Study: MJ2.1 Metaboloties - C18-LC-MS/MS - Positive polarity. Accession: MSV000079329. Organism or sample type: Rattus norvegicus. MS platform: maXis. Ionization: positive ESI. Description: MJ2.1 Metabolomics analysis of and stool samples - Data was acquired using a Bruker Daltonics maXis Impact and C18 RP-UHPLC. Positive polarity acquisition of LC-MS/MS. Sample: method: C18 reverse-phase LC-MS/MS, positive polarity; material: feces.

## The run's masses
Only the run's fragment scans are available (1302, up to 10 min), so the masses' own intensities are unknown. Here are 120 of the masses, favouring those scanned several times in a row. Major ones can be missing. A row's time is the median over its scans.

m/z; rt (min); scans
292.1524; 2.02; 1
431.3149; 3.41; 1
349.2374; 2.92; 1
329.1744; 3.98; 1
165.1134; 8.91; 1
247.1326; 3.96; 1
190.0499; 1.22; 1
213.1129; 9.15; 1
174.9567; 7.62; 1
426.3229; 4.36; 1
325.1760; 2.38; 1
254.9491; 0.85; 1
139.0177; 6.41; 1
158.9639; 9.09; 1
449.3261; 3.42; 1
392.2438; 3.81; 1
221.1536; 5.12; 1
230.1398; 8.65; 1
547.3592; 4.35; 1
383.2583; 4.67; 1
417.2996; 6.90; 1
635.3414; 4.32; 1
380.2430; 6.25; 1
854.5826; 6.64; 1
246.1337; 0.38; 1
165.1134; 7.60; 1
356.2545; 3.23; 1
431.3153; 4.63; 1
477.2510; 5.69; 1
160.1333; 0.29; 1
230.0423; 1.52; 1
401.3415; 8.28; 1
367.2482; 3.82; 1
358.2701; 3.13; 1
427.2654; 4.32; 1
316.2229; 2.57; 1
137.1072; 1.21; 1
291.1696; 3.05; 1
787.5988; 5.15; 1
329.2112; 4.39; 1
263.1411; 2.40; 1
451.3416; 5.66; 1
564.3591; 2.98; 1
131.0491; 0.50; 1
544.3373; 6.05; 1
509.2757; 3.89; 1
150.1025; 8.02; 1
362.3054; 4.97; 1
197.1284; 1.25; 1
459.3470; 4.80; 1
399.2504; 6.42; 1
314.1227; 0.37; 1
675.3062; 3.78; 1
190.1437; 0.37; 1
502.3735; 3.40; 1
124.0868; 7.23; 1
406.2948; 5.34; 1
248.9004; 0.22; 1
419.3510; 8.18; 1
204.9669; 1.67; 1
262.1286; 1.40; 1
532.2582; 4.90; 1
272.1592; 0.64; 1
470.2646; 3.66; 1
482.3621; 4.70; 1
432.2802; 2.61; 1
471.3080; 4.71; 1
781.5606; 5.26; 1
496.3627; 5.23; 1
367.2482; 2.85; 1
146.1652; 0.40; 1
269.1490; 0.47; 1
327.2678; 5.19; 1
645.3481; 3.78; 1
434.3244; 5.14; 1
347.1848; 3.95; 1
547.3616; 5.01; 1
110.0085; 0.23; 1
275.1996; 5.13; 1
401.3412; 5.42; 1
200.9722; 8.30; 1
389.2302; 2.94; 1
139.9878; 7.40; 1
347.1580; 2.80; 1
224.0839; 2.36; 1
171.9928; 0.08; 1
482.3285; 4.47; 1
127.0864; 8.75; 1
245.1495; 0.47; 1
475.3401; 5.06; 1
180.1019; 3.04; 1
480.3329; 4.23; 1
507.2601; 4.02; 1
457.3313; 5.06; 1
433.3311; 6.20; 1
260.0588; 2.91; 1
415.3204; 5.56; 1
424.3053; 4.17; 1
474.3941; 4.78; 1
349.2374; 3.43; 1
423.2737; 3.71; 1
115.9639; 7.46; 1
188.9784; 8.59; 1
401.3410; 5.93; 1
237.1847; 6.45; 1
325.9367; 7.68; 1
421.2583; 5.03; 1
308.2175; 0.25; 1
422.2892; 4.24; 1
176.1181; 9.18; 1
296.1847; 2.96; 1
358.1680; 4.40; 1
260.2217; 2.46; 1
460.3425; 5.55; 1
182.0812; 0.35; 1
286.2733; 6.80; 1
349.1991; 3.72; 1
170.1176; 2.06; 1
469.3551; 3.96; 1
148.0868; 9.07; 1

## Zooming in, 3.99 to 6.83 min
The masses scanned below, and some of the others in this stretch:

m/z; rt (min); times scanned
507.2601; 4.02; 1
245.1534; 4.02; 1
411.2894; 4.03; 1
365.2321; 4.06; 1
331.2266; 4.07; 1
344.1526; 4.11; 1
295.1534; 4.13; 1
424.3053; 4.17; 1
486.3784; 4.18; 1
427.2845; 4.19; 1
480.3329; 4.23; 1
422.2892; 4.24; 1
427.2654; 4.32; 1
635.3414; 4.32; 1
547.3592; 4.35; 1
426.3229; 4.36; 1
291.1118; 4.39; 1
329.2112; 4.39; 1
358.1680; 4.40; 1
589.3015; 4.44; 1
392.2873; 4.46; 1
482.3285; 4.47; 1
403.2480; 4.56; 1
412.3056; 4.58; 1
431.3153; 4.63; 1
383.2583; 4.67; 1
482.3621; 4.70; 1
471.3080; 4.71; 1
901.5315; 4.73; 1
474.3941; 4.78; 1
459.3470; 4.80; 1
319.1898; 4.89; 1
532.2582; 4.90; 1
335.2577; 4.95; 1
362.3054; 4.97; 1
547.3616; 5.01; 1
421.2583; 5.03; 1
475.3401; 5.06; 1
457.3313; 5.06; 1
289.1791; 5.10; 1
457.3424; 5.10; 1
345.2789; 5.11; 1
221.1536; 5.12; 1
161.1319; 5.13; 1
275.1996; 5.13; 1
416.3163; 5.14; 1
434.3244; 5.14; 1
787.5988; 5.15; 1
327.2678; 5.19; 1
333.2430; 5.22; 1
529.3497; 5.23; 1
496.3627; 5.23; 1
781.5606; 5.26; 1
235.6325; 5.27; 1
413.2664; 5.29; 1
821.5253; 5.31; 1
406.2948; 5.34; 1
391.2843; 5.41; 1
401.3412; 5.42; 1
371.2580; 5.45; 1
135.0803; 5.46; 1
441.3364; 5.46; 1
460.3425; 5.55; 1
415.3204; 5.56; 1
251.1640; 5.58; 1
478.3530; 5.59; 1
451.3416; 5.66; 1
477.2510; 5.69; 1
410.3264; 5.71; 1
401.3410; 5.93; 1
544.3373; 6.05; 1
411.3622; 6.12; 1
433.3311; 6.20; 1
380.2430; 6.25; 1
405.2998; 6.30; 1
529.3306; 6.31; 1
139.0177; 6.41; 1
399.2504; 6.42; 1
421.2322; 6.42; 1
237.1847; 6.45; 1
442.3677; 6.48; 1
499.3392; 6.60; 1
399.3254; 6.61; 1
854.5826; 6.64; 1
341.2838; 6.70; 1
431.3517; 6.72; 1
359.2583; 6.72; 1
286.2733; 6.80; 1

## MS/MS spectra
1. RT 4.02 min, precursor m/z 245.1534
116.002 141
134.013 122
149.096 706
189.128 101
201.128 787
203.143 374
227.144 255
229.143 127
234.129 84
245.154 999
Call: Composition C16H21O2+; not identified further.
Peaks: 245.154: C16H21O2+ (precursor); 227.144: C16H19O+ (loss of H2O); 203.143: C14H19O+ (loss of C2H2O); 201.128: C14H17O+ (loss of C2H4O); 189.128: C13H17O+ (loss of C3H4O); 149.096: C10H13O+ (loss of C6H8O)

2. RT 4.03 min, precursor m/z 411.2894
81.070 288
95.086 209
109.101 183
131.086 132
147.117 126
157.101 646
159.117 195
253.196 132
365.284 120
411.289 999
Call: Level 3: related to the [M+H-H2O]+ ion of Iloprost, CC#CCC(C)C(O)C=CC1C(O)CC2CC(=CCCCC(=O)O)CC21, with +C5H8 (+68.0626 Da). 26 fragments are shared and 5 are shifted. Ion formula C27H39O3+. The link is tentative.
Peaks: 411.289: C27H39O3+ (precursor); 253.196: C19H25+; 159.117: C12H15+; 157.101: C12H13+; 147.117: C11H15+; 131.086: C10H11+; 109.101: C8H13+; 95.086: C7H11+; 81.070: C6H9+

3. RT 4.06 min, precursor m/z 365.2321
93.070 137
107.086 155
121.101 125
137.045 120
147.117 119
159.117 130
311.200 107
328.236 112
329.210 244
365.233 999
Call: Composition C21H33O5+; not identified further.
Peaks: 365.233: C21H33O5+ (precursor); 311.200: C21H27O2+ (loss of 3 H2O); 159.117: C12H15+; 147.117: C11H15+; 137.045: C4H9O5+; 121.101: C9H13+; 107.086: C8H11+; 93.070: C7H9+
Structure candidates for C21H32O5 [M+H]+, most likely first: 0.28 Tetrahydrocortisone, CC12CCC(O)CC1CCC1C2C(=O)CC2(C)C1CCC2(O)C(=O)CO; 0.19 CC12CC(=O)C3C(CCC4CC(O)CCC43C)C1CCC2C(O)C(=O)O; 0.14 Tetrahydroaldosterone, CC12CCC(O)CC1CCC1C2C2CC3(C(O)O2)C(C(=O)CO)CCC13; 0.09 CC12CC(=O)C3C(CCC4CCCC(O)C43C)C1CCC2C(=O)C(O)O; 0.04 CC(=O)C1(O)C(O)CC2C3CCC4CC(O)CCC4(C)C3C(=O)CC21C; 0.26 something else

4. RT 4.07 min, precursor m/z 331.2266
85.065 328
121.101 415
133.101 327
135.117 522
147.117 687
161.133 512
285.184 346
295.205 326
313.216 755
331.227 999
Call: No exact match. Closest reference: 12,15-dihydroxy-7-methyl-8-oxabicyclo[11.3.0]hexadeca-2,10-dien-9-one, CC1CCCC=CC2CC(O)CC2C(O)C=CC(=O)O1 ([M+H-H2O]+ 263.1642), shifted by +68.0626 (+C5H8). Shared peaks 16, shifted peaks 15. Ion formula C21H31O3+. Treat the relationship as a lead only.
Peaks: 331.227: C21H31O3+ (precursor); 313.216: C21H29O2+ (loss of H2O); 295.205: C21H27O+ (loss of 2 H2O); 161.133: C12H17+; 147.117: C11H15+; 135.117: C10H15+; 133.101: C10H13+; 121.101: C9H13+

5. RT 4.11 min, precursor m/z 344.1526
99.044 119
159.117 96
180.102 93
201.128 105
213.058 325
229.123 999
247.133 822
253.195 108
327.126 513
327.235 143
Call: Composition C16H26NO5S+; not identified further.
Peaks: 327.126: C16H23O5S+ (loss of NH3); 247.133: C15H19O3+; 229.123: C15H17O2+; 213.058: C10H13O3S+; 201.128: C14H17O+; 180.102: C10H14NO2+; 159.117: C12H15+; 99.044: C5H7O2+

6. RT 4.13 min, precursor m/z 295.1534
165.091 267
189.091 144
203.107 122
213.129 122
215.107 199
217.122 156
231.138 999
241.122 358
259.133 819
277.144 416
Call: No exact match. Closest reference: Zaluzanin C, 15-hydroxy, C=C1C(=O)OC2C1CCC(=C)C1CC(O)C(CO)C12 ([M+H]+ 265.1434), shifted by +30.0106 (+CH2O). 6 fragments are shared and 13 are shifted. Ion C16H23O5+, neutral C16H22O5. Treat the relationship as a lead only.
Peaks: 277.144: C16H21O4+ (loss of H2O); 259.133: C16H19O3+ (loss of 2 H2O); 241.122: C16H17O2+ (loss of 3 H2O); 231.138: C15H19O2+ (loss of CH2O2 + H2O); 217.122: C14H17O2+ (loss of C2H6O3); 215.107: C14H15O2+; 203.107: C13H15O2+ (loss of C3H8O3); 189.091: C12H13O2+

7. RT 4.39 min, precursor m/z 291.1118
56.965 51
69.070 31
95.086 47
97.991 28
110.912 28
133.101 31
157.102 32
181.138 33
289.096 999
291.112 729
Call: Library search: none. Ranked ion formulas (unconfirmed): C10H19N4O4S+ 0.47.

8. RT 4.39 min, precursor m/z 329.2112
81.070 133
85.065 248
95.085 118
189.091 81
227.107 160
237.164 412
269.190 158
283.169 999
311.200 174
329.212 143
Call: Composition C21H29O3+; not identified further.
Peaks: 329.212: C21H29O3+ (precursor); 311.200: C21H27O2+ (loss of H2O); 283.169: C19H23O2+ (loss of C2H6O); 269.190: C19H25O+ (loss of C2H4O2); 237.164: C18H21+ (loss of C3H8O3); 227.107: C15H15O2+; 189.091: C12H13O2+; 95.085: C7H11+; 85.065: C5H9O+; 81.070: C6H9+

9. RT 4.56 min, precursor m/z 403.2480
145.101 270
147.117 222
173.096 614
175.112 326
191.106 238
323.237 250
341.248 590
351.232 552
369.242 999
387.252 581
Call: Composition C24H35O5+; not identified further. Likely class: Steroids and steroid derivatives.
Peaks: 341.248: C23H33O2+ (loss of CH2O3); 323.237: C23H31O+ (loss of CH4O4); 191.106: C12H15O2+; 175.112: C12H15O+; 173.096: C12H13O+; 147.117: C11H15+; 145.101: C11H13+

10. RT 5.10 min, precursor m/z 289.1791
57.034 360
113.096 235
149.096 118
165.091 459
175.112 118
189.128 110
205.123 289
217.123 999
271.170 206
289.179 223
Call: Composition C18H25O3+; not identified further.
Peaks: 289.179: C18H25O3+ (precursor); 271.170: C18H23O2+ (loss of H2O); 217.123: C14H17O2+ (loss of C4H8O); 205.123: C13H17O2+ (loss of C5H8O); 189.128: C13H17O+; 175.112: C12H15O+; 165.091: C10H13O2+; 149.096: C10H13O+; 113.096: C7H13O+; 57.034: C3H5O+

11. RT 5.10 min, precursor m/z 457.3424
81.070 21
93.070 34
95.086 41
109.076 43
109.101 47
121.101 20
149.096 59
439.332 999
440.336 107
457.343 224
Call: Likely formula C28H44N2O3 ([M+H]+, ion C28H45N2O3+).
Peaks: 457.343: C28H45N2O3+ (precursor); 439.332: C28H43N2O2+ (loss of H2O); 149.096: C10H13O+; 109.101: C8H13+; 109.076: C6H9N2+; 95.086: C7H11+

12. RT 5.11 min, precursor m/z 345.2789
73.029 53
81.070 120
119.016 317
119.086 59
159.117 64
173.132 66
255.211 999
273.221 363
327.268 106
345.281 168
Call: Composition C23H37O2+; not identified further.
Peaks: 345.281: C23H37O2+ (precursor); 327.268: C23H35O+ (loss of H2O); 273.221: C19H29O+ (loss of C4H8O); 255.211: C19H27+ (loss of C4H10O2); 173.132: C13H17+; 159.117: C12H15+; 119.086: C9H11+; 81.070: C6H9+; 73.029: C3H5O2+
Structure candidates for C23H36O2 [M+H]+, most likely first: 0.41 CC(=O)C(C)C1CCC2C3CC=C4CC(O)CCC4(C)C3CCC12C; 0.07 CC(C1CO1)C1CCC2C3CC=C4CC(O)CCC4(C)C3CCC12C; 0.05 CC(=O)C(C)C1CCC2C3CCC4C(CCC5(O)CC45)C3CCC12C; 0.04 CC1C2=CCC3C(CCC4(C)C(OC5CC5)CCC34)C2(C)CCC1O; 0.04 CC1(OC2CCC3C4CC=C5CC(O)CCC5(C)C4CCC23C)CC1; 0.39 something else

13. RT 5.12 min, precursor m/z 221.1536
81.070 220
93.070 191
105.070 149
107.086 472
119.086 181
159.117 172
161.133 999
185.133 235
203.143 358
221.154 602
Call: Composition C14H21O2+; not identified further.
Peaks: 221.154: C14H21O2+ (precursor); 203.143: C14H19O+ (loss of H2O); 185.133: C14H17+ (loss of 2 H2O); 161.133: C12H17+ (loss of C2H4O2); 159.117: C12H15+ (loss of C2H6O2); 119.086: C9H11+; 107.086: C8H11+; 105.070: C8H9+; 93.070: C7H9+; 81.070: C6H9+

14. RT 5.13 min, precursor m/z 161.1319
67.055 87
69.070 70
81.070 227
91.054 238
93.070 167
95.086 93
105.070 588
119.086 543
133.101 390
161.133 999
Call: Composition C12H17+; not identified further.
Peaks: 161.133: C12H17+ (precursor); 133.101: C10H13+ (loss of C2H4); 119.086: C9H11+ (loss of C3H6); 105.070: C8H9+ (loss of C4H8); 95.086: C7H11+ (loss of C5H6); 93.070: C7H9+ (loss of C5H8); 91.054: C7H7+ (loss of C5H10); 81.070: C6H9+ (loss of C6H8); 69.070: C5H9+ (loss of C7H8); 67.055: C5H7+ (loss of C7H10)

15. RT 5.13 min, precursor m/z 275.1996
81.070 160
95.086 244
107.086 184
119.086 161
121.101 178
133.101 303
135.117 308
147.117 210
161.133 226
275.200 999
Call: Composition C18H27O2+; not identified further.
Peaks: 275.200: C18H27O2+ (precursor); 161.133: C12H17+; 147.117: C11H15+; 135.117: C10H15+; 133.101: C10H13+; 121.101: C9H13+; 119.086: C9H11+; 107.086: C8H11+; 95.086: C7H11+; 81.070: C6H9+

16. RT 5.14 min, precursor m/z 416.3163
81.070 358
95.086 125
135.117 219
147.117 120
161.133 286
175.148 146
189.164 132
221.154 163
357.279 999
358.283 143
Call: Composition C26H42NO3+; not identified further. Likely class: Steroids and steroid derivatives.
Peaks: 357.279: C24H37O2+ (loss of C2H5NO); 221.154: C14H21O2+; 189.164: C14H21+; 175.148: C13H19+; 161.133: C12H17+; 147.117: C11H15+; 135.117: C10H15+; 95.086: C7H11+; 81.070: C6H9+

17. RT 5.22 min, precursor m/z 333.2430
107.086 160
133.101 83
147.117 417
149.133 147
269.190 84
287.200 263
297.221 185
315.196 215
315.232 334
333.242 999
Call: Composition C21H33O3+; not identified further. Likely class: Steroids and steroid derivatives.
Peaks: 333.242: C21H33O3+ (precursor); 315.232: C21H31O2+ (loss of H2O); 297.221: C21H29O+ (loss of 2 H2O); 287.200: C19H27O2+ (loss of C2H6O); 269.190: C19H25O+; 149.133: C11H17+; 147.117: C11H15+; 133.101: C10H13+; 107.086: C8H11+

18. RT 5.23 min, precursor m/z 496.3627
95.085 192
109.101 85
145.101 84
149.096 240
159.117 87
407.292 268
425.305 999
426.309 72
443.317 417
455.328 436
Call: Likely formula C28H46O6 ([M+NH4]+, ion C28H50NO6+). Likely class: Steroids and steroid derivatives.
Peaks: 443.317: C28H43O4+ (loss of 2 H2O + NH3); 425.305: C28H41O3+; 159.117: C12H15+; 149.096: C10H13O+; 145.101: C11H13+; 109.101: C8H13+; 95.085: C7H11+
Structure candidates for C28H46O6 [M+NH4]+, most likely first: 0.14 CC(CC=CC(CO)CC(=O)O)C1CCC2C3C(O)CC4CC(O)CCC4(C)C3CC(O)C12C; 0.06 CCC1C(O)C2C(CC(O)C3(C)C(C(C)CC4(C(=O)O)CC4O)CCC23)C2(C)CCC(O)CC12; 0.80 something else

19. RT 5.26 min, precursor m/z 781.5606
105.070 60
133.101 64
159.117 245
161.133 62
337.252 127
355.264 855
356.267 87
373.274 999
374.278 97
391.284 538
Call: Composition C48H77O8+; not identified further.
Peaks: 391.284: C24H39O4+; 373.274: C24H37O3+; 355.264: C24H35O2+; 337.252: C24H33O+; 161.133: C12H17+; 159.117: C12H15+; 133.101: C10H13+; 105.070: C8H9+

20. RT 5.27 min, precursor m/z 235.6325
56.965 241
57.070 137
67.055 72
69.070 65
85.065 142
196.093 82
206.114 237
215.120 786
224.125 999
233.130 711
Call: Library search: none. No confident formula.

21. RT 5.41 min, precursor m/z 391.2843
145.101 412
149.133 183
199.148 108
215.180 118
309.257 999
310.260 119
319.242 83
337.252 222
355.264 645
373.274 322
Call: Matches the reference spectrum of 12-Ketolithocholic acid. Formula C24H38O4, ion [M+H]+, structure C(CC(C)C1CCC2C3CCC4CC(O)CCC4(C)C3CC(=O)C12C)C(=O)O.
Peaks: 373.274: C24H37O3+ (loss of H2O); 355.264: C24H35O2+ (loss of 2 H2O); 337.252: C24H33O+ (loss of 3 H2O); 319.242: C24H31+; 309.257: C23H33+; 215.180: C16H23+; 199.148: C15H19+; 149.133: C11H17+; 145.101: C11H13+

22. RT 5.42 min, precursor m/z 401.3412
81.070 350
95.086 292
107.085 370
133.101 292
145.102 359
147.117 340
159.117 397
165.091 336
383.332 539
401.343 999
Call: Composition C27H45O2+; not identified further. Likely class: Steroids and steroid derivatives.
Peaks: 401.343: C27H45O2+ (precursor); 383.332: C27H43O+ (loss of H2O); 165.091: C10H13O2+; 159.117: C12H15+; 147.117: C11H15+; 145.102: C11H13+; 133.101: C10H13+; 107.085: C8H11+; 95.086: C7H11+; 81.070: C6H9+

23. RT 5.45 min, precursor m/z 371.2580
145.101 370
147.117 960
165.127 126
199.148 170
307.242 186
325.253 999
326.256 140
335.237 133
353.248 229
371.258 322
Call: Composition C24H35O3+; not identified further. Likely class: Steroids and steroid derivatives.
Peaks: 371.258: C24H35O3+ (precursor); 353.248: C24H33O2+ (loss of H2O); 335.237: C24H31O+ (loss of 2 H2O); 325.253: C23H33O+ (loss of CH2O2); 307.242: C23H31+ (loss of CH2O2 + H2O); 199.148: C15H19+; 165.127: C11H17O+; 147.117: C11H15+; 145.101: C11H13+

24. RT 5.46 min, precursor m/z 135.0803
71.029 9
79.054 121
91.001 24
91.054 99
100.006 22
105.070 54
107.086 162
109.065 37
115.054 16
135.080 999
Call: Composition C9H11O+; not identified further. Likely class: Benzene and substituted derivatives.
Peaks: 135.080: C9H11O+ (precursor); 109.065: C7H9O+ (loss of C2H2); 107.086: C8H11+ (loss of CO); 105.070: C8H9+ (loss of CH2O); 91.054: C7H7+ (loss of C2H4O); 79.054: C6H7+ (loss of C3H4O)

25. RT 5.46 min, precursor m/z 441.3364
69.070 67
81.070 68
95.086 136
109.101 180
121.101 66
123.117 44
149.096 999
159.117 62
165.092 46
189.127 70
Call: Composition C29H45O3+; not identified further.
Peaks: 189.127: C13H17O+; 165.092: C10H13O2+; 159.117: C12H15+; 149.096: C10H13O+; 123.117: C9H15+; 121.101: C9H13+; 109.101: C8H13+; 95.086: C7H11+; 81.070: C6H9+; 69.070: C5H9+

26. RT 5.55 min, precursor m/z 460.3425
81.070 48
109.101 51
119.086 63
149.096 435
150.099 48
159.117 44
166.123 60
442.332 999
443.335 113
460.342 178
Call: Composition C28H46NO4+; not identified further.
Peaks: 460.342: C28H46NO4+ (precursor); 442.332: C28H44NO3+ (loss of H2O); 166.123: C10H16NO+; 159.117: C12H15+; 149.096: C10H13O+; 119.086: C9H11+; 109.101: C8H13+; 81.070: C6H9+

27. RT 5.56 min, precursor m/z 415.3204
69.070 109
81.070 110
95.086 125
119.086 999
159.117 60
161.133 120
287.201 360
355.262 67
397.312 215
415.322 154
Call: Composition C27H43O3+; not identified further.
Peaks: 415.322: C27H43O3+ (precursor); 397.312: C27H41O2+ (loss of H2O); 355.262: C24H35O2+ (loss of C3H8O); 287.201: C19H27O2+; 161.133: C12H17+; 159.117: C12H15+; 119.086: C9H11+; 95.086: C7H11+; 81.070: C6H9+; 69.070: C5H9+

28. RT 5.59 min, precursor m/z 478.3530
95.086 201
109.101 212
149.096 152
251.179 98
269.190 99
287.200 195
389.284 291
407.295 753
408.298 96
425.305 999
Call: Likely formula C28H44O5 ([M+NH4]+, ion C28H48NO5+). Likely class: Steroids and steroid derivatives.
Peaks: 425.305: C28H41O3+ (loss of 2 H2O + NH3); 407.295: C28H39O2+; 389.284: C28H37O+; 287.200: C19H27O2+; 251.179: C19H23+; 149.096: C10H13O+; 109.101: C8H13+; 95.086: C7H11+

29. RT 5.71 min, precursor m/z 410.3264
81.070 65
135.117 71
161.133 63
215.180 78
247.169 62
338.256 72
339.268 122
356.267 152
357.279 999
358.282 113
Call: C24H40O4, seen as [M+NH4]+. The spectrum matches Deoxycholic acid, CC(CCC(=O)O)C1CCC2C3CCC4CC(O)CCC4(C)C3CC(O)C12C (MSI level 2). The spectrum does not separate it from ChenoDeoxyCholic acid (CC(CCC(=O)O)C1CCC2C3C(O)CC4CC(O)CCC4(C)C3CCC12C).
Peaks: 357.279: C24H37O2+ (loss of 2 H2O + NH3); 339.268: C24H35O+; 215.180: C16H23+; 161.133: C12H17+; 135.117: C10H15+; 81.070: C6H9+

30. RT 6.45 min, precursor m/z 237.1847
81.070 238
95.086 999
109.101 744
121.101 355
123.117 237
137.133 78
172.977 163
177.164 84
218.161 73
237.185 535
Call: Composition C15H25O2+; not identified further.
Peaks: 237.185: C15H25O2+ (precursor); 177.164: C13H21+ (loss of C2H4O2); 137.133: C10H17+; 123.117: C9H15+; 121.101: C9H13+; 109.101: C8H13+; 95.086: C7H11+; 81.070: C6H9+

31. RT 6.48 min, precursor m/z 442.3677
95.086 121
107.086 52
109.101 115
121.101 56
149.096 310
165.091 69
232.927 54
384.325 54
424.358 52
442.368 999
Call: Tentative composition C29H48NO2+.
Peaks: 442.368: C29H48NO2+ (precursor); 424.358: C29H46NO+ (loss of H2O); 384.325: C26H42NO+ (loss of C3H6O); 165.091: C10H13O2+; 149.096: C10H13O+; 121.101: C9H13+; 109.101: C8H13+; 107.086: C8H11+; 95.086: C7H11+
Structure candidates for C29H47NO2 [M+H]+, most likely first: 0.12 CC1CCC2(C)CCC3(C)C(=CC(=O)C4C5(C)CCC(O)C(C)(N)C5CCC43C)C2C1C; 0.88 something else

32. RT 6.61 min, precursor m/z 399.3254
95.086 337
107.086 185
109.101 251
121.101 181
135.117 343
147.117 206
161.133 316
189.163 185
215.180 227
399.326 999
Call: Level 3: related to the [M+H-2H2O]+ ion of ChenoDeoxyCholic acid, CC(CCC(=O)O)C1CCC2C3C(O)CC4CC(O)CCC4(C)C3CCC12C, with +C3H6 (+42.0470 Da). (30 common, 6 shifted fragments) Ion formula C27H43O2+. The link is tentative.
Peaks: 399.326: C27H43O2+ (precursor); 215.180: C16H23+; 189.163: C14H21+; 161.133: C12H17+; 147.117: C11H15+; 135.117: C10H15+; 121.101: C9H13+; 109.101: C8H13+; 107.086: C8H11+; 95.086: C7H11+

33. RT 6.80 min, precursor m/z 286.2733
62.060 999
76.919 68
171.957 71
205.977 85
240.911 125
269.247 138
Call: [M+H]+ of NAE 15:0, C17H35NO2 (rule-based lipid annotation).
Peaks: 269.247: C17H33O2+ (loss of NH3); 62.060: C2H8NO+

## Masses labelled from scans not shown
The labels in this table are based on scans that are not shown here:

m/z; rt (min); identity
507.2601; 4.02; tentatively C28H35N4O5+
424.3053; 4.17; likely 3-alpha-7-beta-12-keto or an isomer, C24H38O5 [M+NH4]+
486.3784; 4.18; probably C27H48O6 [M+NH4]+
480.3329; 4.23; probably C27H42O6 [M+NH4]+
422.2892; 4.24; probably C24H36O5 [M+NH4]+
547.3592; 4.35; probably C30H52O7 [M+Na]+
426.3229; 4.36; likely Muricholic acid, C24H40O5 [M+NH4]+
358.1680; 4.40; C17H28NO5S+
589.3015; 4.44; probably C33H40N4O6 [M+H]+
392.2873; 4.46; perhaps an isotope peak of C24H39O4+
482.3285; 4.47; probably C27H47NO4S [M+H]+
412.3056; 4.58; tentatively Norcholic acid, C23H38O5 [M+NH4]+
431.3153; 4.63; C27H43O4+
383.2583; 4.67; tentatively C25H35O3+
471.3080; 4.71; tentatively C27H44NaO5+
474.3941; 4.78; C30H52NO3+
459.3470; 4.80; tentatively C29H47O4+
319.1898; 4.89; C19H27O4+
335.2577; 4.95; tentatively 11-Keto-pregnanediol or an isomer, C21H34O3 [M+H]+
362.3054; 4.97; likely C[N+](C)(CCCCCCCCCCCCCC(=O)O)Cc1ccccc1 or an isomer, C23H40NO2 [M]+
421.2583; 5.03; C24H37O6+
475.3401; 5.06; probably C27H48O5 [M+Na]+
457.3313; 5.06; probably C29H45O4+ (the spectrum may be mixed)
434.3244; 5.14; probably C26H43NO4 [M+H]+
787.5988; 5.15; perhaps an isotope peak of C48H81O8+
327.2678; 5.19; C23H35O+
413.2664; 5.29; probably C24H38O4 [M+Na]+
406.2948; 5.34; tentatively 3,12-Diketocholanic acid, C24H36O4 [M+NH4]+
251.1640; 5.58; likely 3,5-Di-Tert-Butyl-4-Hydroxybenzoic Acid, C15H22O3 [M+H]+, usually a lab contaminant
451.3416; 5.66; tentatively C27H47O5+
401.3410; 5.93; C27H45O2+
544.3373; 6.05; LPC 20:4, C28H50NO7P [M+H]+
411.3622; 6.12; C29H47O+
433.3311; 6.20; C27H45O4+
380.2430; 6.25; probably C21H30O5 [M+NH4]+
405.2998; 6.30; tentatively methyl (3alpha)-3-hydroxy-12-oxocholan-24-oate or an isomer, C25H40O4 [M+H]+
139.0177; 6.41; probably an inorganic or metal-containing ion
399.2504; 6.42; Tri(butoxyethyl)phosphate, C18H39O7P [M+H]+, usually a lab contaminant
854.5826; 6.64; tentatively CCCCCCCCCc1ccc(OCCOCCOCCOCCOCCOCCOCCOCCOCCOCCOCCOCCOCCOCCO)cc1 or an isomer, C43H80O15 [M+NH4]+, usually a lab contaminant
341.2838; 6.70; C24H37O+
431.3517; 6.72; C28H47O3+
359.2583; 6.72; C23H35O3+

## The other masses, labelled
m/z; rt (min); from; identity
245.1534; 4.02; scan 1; C16H21O2+
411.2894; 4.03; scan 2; C27H39O3+
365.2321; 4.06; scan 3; C21H33O5+
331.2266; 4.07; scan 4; C21H31O3+
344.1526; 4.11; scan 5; C16H26NO5S+
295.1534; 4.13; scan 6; probably C16H22O5 [M+H]+
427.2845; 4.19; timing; probably [M+H-2H2O]+ of the molecule that gives 480.3329 (C27H42O6)
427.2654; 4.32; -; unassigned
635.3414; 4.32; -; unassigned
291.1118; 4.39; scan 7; unassigned
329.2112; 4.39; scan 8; C21H29O3+
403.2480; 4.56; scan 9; C24H35O5+
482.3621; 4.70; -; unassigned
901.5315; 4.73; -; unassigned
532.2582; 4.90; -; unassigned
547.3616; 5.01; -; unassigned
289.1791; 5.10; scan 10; C18H25O3+
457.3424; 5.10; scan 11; probably C28H44N2O3 [M+H]+
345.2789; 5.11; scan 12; C23H37O2+
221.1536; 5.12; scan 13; C14H21O2+
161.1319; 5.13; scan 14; C12H17+
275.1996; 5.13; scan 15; C18H27O2+
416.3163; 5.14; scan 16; C26H42NO3+
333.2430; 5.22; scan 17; C21H33O3+
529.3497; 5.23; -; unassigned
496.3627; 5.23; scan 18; probably C28H46O6 [M+NH4]+
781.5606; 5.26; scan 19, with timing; probably [2M+H]+ of the molecule that gives 413.2664 (C24H38O4)
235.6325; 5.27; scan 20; unassigned
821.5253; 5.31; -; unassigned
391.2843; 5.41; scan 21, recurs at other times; putatively 12-Ketolithocholic acid, C24H38O4 [M+H]+ (perhaps background, or a peak's tail)
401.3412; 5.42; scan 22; C27H45O2+
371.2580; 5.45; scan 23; C24H35O3+
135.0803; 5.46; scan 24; C9H11O+
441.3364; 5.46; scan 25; C29H45O3+
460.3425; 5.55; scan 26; C28H46NO4+
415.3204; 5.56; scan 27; C27H43O3+
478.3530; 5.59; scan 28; probably C28H44O5 [M+NH4]+
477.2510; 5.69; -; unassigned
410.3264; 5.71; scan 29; putatively Deoxycholic acid or an isomer, C24H40O4 [M+NH4]+
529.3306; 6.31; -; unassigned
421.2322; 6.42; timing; probably [M+Na]+ of the molecule that gives 399.2504 (Tri(butoxyethyl)phosphate), usually a lab contaminant
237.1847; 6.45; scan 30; C15H25O2+
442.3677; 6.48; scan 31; tentatively C29H48NO2+
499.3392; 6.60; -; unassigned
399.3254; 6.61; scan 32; C27H43O2+
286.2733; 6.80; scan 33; NAE 15:0, C17H35NO2 [M+H]+

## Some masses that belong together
- At 4.23 min, 2 masses probably come from one molecule, C27H42O6: 480.3329 [M+NH4]+ and 427.2845 [M+H-2H2O]+.
- At 5.29 min, 2 masses probably come from one molecule, C24H38O4: 413.2664 [M+Na]+ and 781.5606 [2M+H]+.
- At 6.42 min, 2 masses probably come from one molecule, Tri(butoxyethyl)phosphate (C18H39O7P), usually a lab contaminant: 399.2504 [M+H]+ and 421.2322 [M+Na]+.